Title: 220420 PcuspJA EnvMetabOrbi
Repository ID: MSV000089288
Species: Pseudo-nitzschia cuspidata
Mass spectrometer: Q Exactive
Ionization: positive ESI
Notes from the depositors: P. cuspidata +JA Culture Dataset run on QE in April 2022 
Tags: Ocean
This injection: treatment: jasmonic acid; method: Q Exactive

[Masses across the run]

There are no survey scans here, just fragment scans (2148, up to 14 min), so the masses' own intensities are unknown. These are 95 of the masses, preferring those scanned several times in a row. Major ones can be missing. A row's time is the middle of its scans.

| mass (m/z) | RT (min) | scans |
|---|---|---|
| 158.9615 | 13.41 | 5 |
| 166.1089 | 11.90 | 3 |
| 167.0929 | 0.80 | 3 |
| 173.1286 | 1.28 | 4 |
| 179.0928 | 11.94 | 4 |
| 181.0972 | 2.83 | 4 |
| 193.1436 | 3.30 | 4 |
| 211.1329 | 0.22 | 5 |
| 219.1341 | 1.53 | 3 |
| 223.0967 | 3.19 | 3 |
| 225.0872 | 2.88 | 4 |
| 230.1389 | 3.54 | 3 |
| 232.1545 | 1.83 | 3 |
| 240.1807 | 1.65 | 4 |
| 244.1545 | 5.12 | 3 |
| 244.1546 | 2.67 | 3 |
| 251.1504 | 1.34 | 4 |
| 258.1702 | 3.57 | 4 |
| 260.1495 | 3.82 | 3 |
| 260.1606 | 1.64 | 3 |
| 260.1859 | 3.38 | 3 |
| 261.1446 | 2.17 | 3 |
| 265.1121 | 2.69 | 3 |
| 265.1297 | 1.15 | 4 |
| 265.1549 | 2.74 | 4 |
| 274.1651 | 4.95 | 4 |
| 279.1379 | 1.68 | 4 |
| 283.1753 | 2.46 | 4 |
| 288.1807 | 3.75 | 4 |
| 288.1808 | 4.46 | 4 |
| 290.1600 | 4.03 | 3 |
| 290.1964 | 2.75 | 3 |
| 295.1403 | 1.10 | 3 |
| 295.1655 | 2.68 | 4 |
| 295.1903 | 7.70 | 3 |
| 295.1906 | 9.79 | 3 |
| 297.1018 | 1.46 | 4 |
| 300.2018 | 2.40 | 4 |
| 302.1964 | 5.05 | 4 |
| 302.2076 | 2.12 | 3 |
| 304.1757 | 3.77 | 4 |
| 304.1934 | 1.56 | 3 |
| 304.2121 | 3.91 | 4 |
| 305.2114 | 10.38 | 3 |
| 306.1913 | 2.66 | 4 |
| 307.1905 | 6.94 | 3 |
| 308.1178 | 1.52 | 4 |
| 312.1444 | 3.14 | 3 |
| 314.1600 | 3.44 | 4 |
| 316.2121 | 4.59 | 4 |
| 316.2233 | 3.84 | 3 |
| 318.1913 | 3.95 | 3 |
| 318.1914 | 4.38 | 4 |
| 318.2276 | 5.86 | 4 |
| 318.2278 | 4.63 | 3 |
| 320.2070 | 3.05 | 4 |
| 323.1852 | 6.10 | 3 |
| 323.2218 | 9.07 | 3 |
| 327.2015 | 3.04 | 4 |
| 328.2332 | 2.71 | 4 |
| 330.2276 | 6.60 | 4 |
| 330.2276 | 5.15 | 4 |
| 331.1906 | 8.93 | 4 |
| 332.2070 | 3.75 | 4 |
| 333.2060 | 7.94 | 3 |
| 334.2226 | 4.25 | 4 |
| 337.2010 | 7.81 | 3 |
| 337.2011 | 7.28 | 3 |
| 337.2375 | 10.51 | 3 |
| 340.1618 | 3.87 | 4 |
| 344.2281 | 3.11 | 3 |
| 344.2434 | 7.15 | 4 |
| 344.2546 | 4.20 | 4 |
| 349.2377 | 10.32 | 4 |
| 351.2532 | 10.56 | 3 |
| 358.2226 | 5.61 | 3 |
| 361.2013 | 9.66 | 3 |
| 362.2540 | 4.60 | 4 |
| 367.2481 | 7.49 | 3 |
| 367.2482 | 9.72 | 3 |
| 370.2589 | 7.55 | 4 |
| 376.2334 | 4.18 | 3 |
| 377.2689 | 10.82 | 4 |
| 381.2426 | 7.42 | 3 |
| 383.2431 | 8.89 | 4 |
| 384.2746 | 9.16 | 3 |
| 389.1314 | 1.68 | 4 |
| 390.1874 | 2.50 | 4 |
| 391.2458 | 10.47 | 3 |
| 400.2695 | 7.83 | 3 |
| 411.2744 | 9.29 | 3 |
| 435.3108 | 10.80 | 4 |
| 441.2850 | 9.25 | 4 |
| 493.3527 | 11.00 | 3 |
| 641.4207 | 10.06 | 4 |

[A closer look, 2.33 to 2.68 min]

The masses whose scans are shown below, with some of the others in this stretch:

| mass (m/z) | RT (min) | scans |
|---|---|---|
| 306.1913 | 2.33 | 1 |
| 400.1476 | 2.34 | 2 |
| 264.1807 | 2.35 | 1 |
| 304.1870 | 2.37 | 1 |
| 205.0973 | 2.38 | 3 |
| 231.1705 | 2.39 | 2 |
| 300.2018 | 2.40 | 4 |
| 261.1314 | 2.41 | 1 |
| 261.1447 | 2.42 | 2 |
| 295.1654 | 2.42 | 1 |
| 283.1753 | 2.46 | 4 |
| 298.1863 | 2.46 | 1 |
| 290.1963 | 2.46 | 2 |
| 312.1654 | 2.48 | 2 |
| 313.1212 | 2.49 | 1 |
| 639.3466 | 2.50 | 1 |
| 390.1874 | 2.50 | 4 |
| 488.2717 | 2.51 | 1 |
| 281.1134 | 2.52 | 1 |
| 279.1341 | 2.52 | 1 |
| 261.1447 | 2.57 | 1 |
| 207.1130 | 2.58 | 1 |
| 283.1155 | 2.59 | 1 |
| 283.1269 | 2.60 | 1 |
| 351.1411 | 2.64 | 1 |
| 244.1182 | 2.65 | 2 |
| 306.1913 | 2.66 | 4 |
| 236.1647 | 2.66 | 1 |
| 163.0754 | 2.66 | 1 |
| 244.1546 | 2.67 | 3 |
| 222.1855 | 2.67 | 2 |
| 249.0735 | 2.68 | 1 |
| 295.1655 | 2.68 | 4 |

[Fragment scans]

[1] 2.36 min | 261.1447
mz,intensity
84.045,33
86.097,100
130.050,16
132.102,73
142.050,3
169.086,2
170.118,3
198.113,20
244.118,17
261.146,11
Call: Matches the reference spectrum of gamma-Glutamylleucine. Formula C11H20N2O5, ion [M+H]+, structure CC(C)CC(NC(=O)CCC(N)C(=O)O)C(=O)O. A positional isomer or stereoisomer could give the same spectrum. (Organic acids and derivatives > Carboxylic acids and derivatives).
Peak assignments:
m/z 261.146 C11H21N2O5+ precursor
m/z 244.118 C11H18NO5+ (NH3 lost)
m/z 198.113 C10H16NO3+ (CH5NO2 lost)
m/z 170.118 C9H16NO2+ (C2H5NO3 lost)
m/z 169.086 C9H13O3+ (C2H8N2O2 lost)
m/z 142.050 C6H8NO3+
m/z 132.102 C6H14NO2+
m/z 130.050 C5H8NO3+
m/z 86.097 C5H12N+
m/z 84.045 C4H6NO+

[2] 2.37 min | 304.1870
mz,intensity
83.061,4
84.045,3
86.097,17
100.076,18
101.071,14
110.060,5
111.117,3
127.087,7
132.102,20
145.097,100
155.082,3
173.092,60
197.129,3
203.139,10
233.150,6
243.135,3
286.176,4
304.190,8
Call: C13H26N3O5+; most likely C13H25N3O5 as [M+H]+. No structure assigned. Class: Polypeptides.
Peak assignments:
m/z 304.190 C13H26N3O5+ precursor
m/z 286.176 C13H24N3O4+ (H2O lost)
m/z 233.150 C10H21N2O4+ (C3H5NO lost)
m/z 203.139 C9H19N2O3+
m/z 173.092 C7H13N2O3+
m/z 145.097 C6H13N2O2+
m/z 132.102 C6H14NO2+
m/z 127.087 C6H11N2O+
m/z 110.060 C6H8NO+
m/z 101.071 C4H9N2O+
m/z 100.076 C5H10NO+
m/z 86.097 C5H12N+
Candidates for C13H25N3O5 [M+H]+, with the chance of each:
Ala-Thr-Leu, CC(C)CC(NC(=O)C(NC(=O)C(C)N)C(C)O)C(=O)O (0.11)
Thr-Ala-Leu, CC(C)CC(NC(=O)C(C)NC(=O)C(N)C(C)O)C(=O)O (0.06)
Ala-Thr-Ile, CCC(C)C(NC(=O)C(NC(=O)C(C)N)C(C)O)C(=O)O (0.04)
something else (0.79)

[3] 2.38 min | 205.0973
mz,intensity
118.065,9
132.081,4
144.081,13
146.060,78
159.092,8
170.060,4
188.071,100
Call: Tryptophan, C11H12N2O2, [M+H]+, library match (level 2). SMILES c12ccccc1c(CC(N)C(=O)O)c[nH]2 The isomer O=C(O)CNCc1c[nH]c2ccccc12 fits about as well. Compound class: Indoles and derivatives.
Peak assignments:
m/z 188.071 C11H10NO2+ (NH3 lost)
m/z 170.060 C11H8NO+ (H2O + NH3 lost)
m/z 159.092 C10H11N2+ (CH2O2 lost)
m/z 146.060 C9H8NO+ (C2H5NO lost)
m/z 144.081 C10H10N+ (CH3NO2 lost)
m/z 132.081 C9H10N+ (C2H3NO2 lost)
m/z 118.065 C8H8N+ (C3H5NO2 lost)

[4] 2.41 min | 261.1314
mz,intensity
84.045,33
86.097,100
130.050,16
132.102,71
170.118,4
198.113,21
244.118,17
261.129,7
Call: By mass alone: 132.102 C6H14NO2+, 86.097 C5H12N+, 84.045 C4H6NO+. Often a marker: 86.097 (leucine or isoleucine immonium), 84.045 (glutamate or glutamine fragment); isomers are possible. Formula: undetermined. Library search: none.

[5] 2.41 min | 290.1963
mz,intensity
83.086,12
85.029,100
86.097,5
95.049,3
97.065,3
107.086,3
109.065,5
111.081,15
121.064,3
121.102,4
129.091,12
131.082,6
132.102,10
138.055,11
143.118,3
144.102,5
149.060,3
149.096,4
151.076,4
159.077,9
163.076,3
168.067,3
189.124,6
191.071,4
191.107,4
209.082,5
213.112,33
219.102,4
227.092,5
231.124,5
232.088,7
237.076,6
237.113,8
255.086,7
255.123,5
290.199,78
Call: Lipid: CAR 7:0;O (C14H27NO5, [M+H]+).
Peak assignments:
m/z 290.199 C14H28NO5+ precursor
m/z 231.124 C11H19O5+ (C3H9N lost)
m/z 213.112 C11H17O4+
m/z 191.107 C12H15O2+
m/z 149.096 C10H13O+
m/z 144.102 C7H14NO2+
m/z 138.055 C7H8NO2+
m/z 132.102 C6H14NO2+
m/z 129.091 C7H13O2+
m/z 111.081 C7H11O+
m/z 109.065 C7H9O+
m/z 86.097 C5H12N+
m/z 85.029 C4H5O2+
m/z 83.086 C6H11+

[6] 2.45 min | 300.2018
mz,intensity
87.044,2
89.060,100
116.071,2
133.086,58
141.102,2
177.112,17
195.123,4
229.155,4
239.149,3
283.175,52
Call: [M+NH4]+ of C12H26O7, probably Hexaethylene glycol, OCCOCCOCCOCCOCCOCCO. Class: Organooxygen compounds.
Peak assignments:
m/z 283.175 C12H27O7+ (NH3 lost)
m/z 89.060 C4H9O2+ (*CCOCCO)
Candidates for C12H26O7 [M+NH4]+, with the chance of each:
Hexaethylene glycol, OCCOCCOCCOCCOCCOCCO (0.74)
something else (0.26)

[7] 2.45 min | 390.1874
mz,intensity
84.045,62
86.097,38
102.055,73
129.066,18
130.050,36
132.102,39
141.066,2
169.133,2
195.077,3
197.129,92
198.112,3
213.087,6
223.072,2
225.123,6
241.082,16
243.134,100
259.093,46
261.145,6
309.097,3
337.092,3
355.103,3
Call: C16H28N3O8+; most likely C16H27N3O8 as [M+H]+. No structure assigned.
Peak assignments:
m/z 261.145 C11H21N2O5+
m/z 259.093 C10H15N2O6+
m/z 243.134 C11H19N2O4+
m/z 241.082 C10H13N2O5+
m/z 225.123 C11H17N2O3+
m/z 213.087 C9H13N2O4+
m/z 197.129 C10H17N2O2+
m/z 132.102 C6H14NO2+
m/z 130.050 C5H8NO3+
m/z 129.066 C5H9N2O2+
m/z 102.055 C4H8NO2+
m/z 86.097 C5H12N+
m/z 84.045 C4H6NO+

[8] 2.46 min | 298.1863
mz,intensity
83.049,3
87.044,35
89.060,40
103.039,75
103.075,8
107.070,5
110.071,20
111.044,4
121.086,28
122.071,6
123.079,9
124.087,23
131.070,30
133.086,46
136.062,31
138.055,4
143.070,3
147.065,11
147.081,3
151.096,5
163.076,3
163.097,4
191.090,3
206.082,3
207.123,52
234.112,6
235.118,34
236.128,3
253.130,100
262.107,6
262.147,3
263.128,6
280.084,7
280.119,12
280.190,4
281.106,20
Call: C12H28NO7+; most likely C12H24O7 as [M+NH4]+. No structure assigned.
Peak assignments:
m/z 235.118 C10H19O6+
m/z 207.123 C9H19O5+ (C3H9NO2 lost)
m/z 163.097 C7H15O4+
m/z 151.096 C6H15O4+
m/z 147.065 C6H11O4+
m/z 131.070 C6H11O3+
m/z 111.044 C6H7O2+
m/z 107.070 C4H11O3+
m/z 103.075 C5H11O2+
m/z 103.039 C4H7O3+
m/z 89.060 C4H9O2+
m/z 87.044 C4H7O2+
Candidates for C12H24O7 [M+NH4]+, with the chance of each:
CCOC(=O)COCCOCCOCCOCCO (0.26)
something else (0.74)

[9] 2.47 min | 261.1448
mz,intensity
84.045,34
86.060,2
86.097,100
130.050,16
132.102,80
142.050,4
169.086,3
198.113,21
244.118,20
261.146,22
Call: Level 2: gamma-Glutamylleucine | C11H20N2O5 | [M+H]+ | CC(C)CC(NC(=O)CCC(N)C(=O)O)C(=O)O No standard was run, so an isomer is possible.
Peak assignments:
m/z 261.146 C11H21N2O5+ precursor
m/z 244.118 C11H18NO5+ (NH3 lost)
m/z 198.113 C10H16NO3+ (CH5NO2 lost)
m/z 169.086 C9H13O3+ (C2H8N2O2 lost)
m/z 142.050 C6H8NO3+
m/z 132.102 C6H14NO2+
m/z 130.050 C5H8NO3+
m/z 86.097 C5H12N+
m/z 86.060 C4H8NO+
m/z 84.045 C4H6NO+

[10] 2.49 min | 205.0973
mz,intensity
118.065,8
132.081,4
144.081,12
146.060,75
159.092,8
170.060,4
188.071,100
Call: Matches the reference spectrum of Tryptophan. Formula C11H12N2O2, ion [M+H]+, structure NC(Cc1c[nH]c2ccccc12)C(=O)O. The isomer O=C(O)CNCc1c[nH]c2ccccc12 fits about as well. (Organoheterocyclic compounds / Indoles and derivatives).
Peak assignments:
m/z 188.071 C11H10NO2+ (NH3 lost)
m/z 170.060 C11H8NO+ (H2O + NH3 lost)
m/z 159.092 C10H11N2+ (CH2O2 lost)
m/z 146.060 C9H8NO+ (C2H5NO lost)
m/z 144.081 C10H10N+ (CH3NO2 lost)
m/z 132.081 C9H10N+ (C2H3NO2 lost)
m/z 118.065 C8H8N+ (C3H5NO2 lost)

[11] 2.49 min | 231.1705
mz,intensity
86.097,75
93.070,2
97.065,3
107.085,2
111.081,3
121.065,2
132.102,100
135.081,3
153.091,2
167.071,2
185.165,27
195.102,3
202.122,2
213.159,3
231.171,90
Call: C11H23N2O3+; most likely C11H22N2O3 as [M+H]+. No structure assigned.
Peak assignments:
m/z 231.171 C11H23N2O3+ precursor
m/z 185.165 C10H21N2O+ (CH2O2 lost)
m/z 132.102 C6H14NO2+ (C5H9NO lost)
m/z 86.097 C5H12N+
Candidates for C11H22N2O3 [M+H]+, with the chance of each:
Valylleucine, CC(C)CC(NC(=O)C(N)C(C)C)C(=O)O (0.25)
ValylIsoleucine, CCC(C)C(NC(=O)C(N)C(C)C)C(=O)O (0.11)
Leucylvaline, CC(C)CC(N)C(=O)NC(C(=O)O)C(C)C (0.04)
something else (0.60)

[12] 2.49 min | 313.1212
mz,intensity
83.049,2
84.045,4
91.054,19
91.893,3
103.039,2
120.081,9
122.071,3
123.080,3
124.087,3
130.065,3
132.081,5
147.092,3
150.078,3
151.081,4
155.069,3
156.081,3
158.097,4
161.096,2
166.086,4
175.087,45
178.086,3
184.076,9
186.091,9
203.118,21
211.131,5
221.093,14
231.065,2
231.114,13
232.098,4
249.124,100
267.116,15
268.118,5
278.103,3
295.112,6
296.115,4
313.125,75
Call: Precursor loses CH2O2 to 267.116. Ranked ion formulas (unconfirmed): C14H21N2O4S+ 0.73. The first would be C14H20N2O4S as [M+H]+. If C14H21N2O4S+: assigned product ions: 295.112 C14H19N2O3S+, 267.116 C13H19N2O2S+, 249.124 C13H17N2O3+, 231.114 C13H15N2O2+, 221.093 C11H13N2O3+, 203.118 C12H15N2O+, 186.091 C12H12NO+, 184.076 C12H10NO+, 175.087 C10H11N2O+, 166.086 C9H12NO2+, 132.081 C9H10N+, 120.081 C8H10N+, 91.054 C7H7+, 84.045 C4H6NO+. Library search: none.

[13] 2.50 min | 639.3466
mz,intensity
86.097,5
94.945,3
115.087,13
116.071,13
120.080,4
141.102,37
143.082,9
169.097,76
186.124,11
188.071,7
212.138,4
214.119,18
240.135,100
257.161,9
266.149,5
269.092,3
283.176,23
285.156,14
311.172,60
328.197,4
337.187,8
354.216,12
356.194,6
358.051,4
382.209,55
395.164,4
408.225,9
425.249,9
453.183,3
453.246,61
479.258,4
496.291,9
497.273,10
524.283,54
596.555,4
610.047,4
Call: By mass alone: 169.097 C8H13N2O2+, 143.082 C6H11N2O2+, 141.102 C7H13N2O+, 116.071 C5H10NO2+, 115.087 C5H11N2O+, 86.097 C5H12N+. Ranked ion formulas (unconfirmed): C28H47N8O9+ 0.08. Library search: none.

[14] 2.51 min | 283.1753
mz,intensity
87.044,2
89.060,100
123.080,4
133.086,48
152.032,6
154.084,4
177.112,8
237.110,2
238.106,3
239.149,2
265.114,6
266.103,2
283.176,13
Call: Appears at about the same time as scan 6, and together they fit one molecule, C12H26O7, as [M+NH4]+ there and [M+H]+ here. Tentative: Hexaethylene glycol (C12H26O7, [M+H]+), OCCOCCOCCOCCOCCOCCO, or a close isomer. (Organic oxygen compounds / Organooxygen compounds).
Peak assignments:
m/z 283.176 C12H27O7+ precursor
m/z 239.149 C10H23O6+ (C2H4O lost)
m/z 177.112 C8H17O4+
m/z 89.060 C4H9O2+
m/z 87.044 C4H7O2+

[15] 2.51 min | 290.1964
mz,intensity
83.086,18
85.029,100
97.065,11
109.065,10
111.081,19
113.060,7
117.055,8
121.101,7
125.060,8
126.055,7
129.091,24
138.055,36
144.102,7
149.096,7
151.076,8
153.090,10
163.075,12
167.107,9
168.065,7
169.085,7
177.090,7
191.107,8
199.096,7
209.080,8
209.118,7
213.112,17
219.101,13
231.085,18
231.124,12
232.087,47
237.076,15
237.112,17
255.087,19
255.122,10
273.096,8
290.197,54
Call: [M+H]+ of CAR 7:0;O, C14H27NO5 (rule-based lipid annotation).
Peak assignments:
m/z 290.197 C14H28NO5+ precursor
m/z 213.112 C11H17O4+
m/z 209.118 C12H17O3+
m/z 191.107 C12H15O2+
m/z 177.090 C11H13O2+
m/z 153.090 C9H13O2+
m/z 151.076 C9H11O2+
m/z 149.096 C10H13O+
m/z 144.102 C7H14NO2+
m/z 138.055 C7H8NO2+
m/z 129.091 C7H13O2+
m/z 126.055 C6H8NO2+
m/z 125.060 C7H9O2+
m/z 117.055 C5H9O3+
m/z 113.060 C6H9O2+
m/z 111.081 C7H11O+
m/z 109.065 C7H9O+
m/z 97.065 C6H9O+
m/z 85.029 C4H5O2+
m/z 83.086 C6H11+

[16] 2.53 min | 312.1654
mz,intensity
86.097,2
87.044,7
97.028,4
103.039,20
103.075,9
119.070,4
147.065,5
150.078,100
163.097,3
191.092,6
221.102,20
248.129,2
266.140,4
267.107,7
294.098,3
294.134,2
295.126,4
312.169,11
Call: Tentative composition C12H26NO8+. The call may need more than this one scan. Some main peaks are unassigned, so the spectrum may be mixed.

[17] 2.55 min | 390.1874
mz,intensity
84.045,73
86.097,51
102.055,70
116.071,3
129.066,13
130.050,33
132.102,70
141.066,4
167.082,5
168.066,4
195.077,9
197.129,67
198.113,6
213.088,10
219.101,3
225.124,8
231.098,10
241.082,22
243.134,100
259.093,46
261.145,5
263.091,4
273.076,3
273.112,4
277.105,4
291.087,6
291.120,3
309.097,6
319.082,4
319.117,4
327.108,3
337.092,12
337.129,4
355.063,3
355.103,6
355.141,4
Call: C16H28N3O8+; most likely C16H27N3O8 as [M+H]+. No structure assigned.
Peak assignments:
m/z 261.145 C11H21N2O5+
m/z 259.093 C10H15N2O6+
m/z 243.134 C11H19N2O4+
m/z 241.082 C10H13N2O5+
m/z 231.098 C9H15N2O5+
m/z 225.124 C11H17N2O3+
m/z 213.088 C9H13N2O4+
m/z 198.113 C10H16NO3+
m/z 197.129 C10H17N2O2+
m/z 195.077 C9H11N2O3+
m/z 167.082 C8H11N2O2+
m/z 132.102 C6H14NO2+
m/z 130.050 C5H8NO3+
m/z 129.066 C5H9N2O2+
m/z 102.055 C4H8NO2+
m/z 86.097 C5H12N+
m/z 84.045 C4H6NO+

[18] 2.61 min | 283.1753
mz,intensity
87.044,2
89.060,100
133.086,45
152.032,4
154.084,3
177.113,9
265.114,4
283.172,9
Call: Elutes with scan 6, and together they fit one molecule, C12H26O7, as [M+NH4]+ there and [M+H]+ here. Level 2: Hexaethylene glycol | C12H26O7 | [M+H]+ | OCCOCCOCCOCCOCCOCCO. Class: Organooxygen compounds.
Peak assignments:
m/z 177.113 C8H17O4+ (*CCOCCOCCOCCO)
m/z 89.060 C4H9O2+ (*CCOCCO)
m/z 87.044 C4H7O2+

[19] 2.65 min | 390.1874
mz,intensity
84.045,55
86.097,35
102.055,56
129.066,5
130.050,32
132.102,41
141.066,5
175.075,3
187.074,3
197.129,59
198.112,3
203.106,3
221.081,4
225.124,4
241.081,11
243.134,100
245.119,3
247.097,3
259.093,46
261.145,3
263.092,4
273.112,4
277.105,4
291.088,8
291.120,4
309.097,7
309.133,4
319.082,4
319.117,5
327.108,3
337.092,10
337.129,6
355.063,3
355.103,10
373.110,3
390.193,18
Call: C16H28N3O8+; most likely C16H27N3O8 as [M+H]+. No structure assigned.
Peak assignments:
m/z 291.120 C11H19N2O7+ (C5H9NO lost)
m/z 259.093 C10H15N2O6+
m/z 243.134 C11H19N2O4+
m/z 225.124 C11H17N2O3+
m/z 197.129 C10H17N2O2+
m/z 141.066 C6H9N2O2+
m/z 132.102 C6H14NO2+
m/z 130.050 C5H8NO3+
m/z 129.066 C5H9N2O2+
m/z 102.055 C4H8NO2+
m/z 86.097 C5H12N+
m/z 84.045 C4H6NO+

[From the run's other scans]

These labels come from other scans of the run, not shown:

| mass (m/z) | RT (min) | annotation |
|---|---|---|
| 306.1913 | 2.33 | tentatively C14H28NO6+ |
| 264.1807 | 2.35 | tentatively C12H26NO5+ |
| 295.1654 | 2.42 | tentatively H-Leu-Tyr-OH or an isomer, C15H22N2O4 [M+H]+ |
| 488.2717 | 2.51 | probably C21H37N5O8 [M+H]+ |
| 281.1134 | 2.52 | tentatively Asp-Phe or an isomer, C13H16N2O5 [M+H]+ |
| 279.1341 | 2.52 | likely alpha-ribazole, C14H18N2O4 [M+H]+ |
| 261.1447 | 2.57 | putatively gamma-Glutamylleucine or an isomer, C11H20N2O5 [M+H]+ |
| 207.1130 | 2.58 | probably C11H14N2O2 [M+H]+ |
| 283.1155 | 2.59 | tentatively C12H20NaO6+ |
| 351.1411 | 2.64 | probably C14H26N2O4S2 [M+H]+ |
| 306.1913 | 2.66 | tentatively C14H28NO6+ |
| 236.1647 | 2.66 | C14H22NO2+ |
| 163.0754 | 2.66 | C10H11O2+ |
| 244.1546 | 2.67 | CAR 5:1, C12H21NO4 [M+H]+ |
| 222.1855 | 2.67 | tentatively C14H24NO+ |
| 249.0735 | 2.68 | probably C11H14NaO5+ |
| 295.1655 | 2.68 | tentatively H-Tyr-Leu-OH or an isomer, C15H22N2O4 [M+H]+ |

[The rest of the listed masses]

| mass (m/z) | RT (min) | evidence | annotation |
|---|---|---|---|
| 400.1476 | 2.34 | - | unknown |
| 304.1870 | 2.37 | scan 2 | probably C13H25N3O5 [M+H]+ |
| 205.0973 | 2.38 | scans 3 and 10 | putatively Tryptophan or an isomer, C11H12N2O2 [M+H]+ |
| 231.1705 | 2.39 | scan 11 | probably C11H22N2O3 [M+H]+ |
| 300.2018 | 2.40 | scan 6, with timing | probably [M+NH4]+ of the molecule that gives 283.1753 (putatively Hexaethylene glycol), usually a lab contaminant |
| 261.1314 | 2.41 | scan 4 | unknown |
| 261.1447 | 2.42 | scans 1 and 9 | putatively gamma-Glutamylleucine or an isomer, C11H20N2O5 [M+H]+ |
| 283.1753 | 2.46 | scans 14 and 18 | putatively Hexaethylene glycol, C12H26O7 [M+H]+, usually a lab contaminant |
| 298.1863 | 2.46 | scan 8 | probably C12H24O7 [M+NH4]+ |
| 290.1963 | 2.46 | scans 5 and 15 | CAR 7:0;O, C14H27NO5 [M+H]+ |
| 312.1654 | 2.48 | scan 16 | tentatively C12H26NO8+ (the spectrum may be mixed) |
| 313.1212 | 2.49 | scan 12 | unknown |
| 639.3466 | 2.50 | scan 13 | unknown |
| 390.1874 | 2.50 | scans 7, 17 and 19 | probably C16H27N3O8 [M+H]+ |
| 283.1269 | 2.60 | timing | probably [M+Na]+ of the molecule that gives 261.1447 (putatively gamma-Glutamylleucine or an isomer) |
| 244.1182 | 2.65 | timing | probably [M+H-NH3]+ of the molecule that gives 261.1447 (putatively gamma-Glutamylleucine or an isomer) |

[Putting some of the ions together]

- At 2.46 min, 2 masses probably come from one molecule, putatively Hexaethylene glycol (C12H26O7), usually a lab contaminant: 283.1753 [M+H]+ and 300.2018 [M+NH4]+.
- At 2.57 min, 3 masses probably come from one molecule, putatively gamma-Glutamylleucine or an isomer (C11H20N2O5): 261.1447 [M+H]+, 283.1269 [M+Na]+ and 244.1182 [M+H-NH3]+.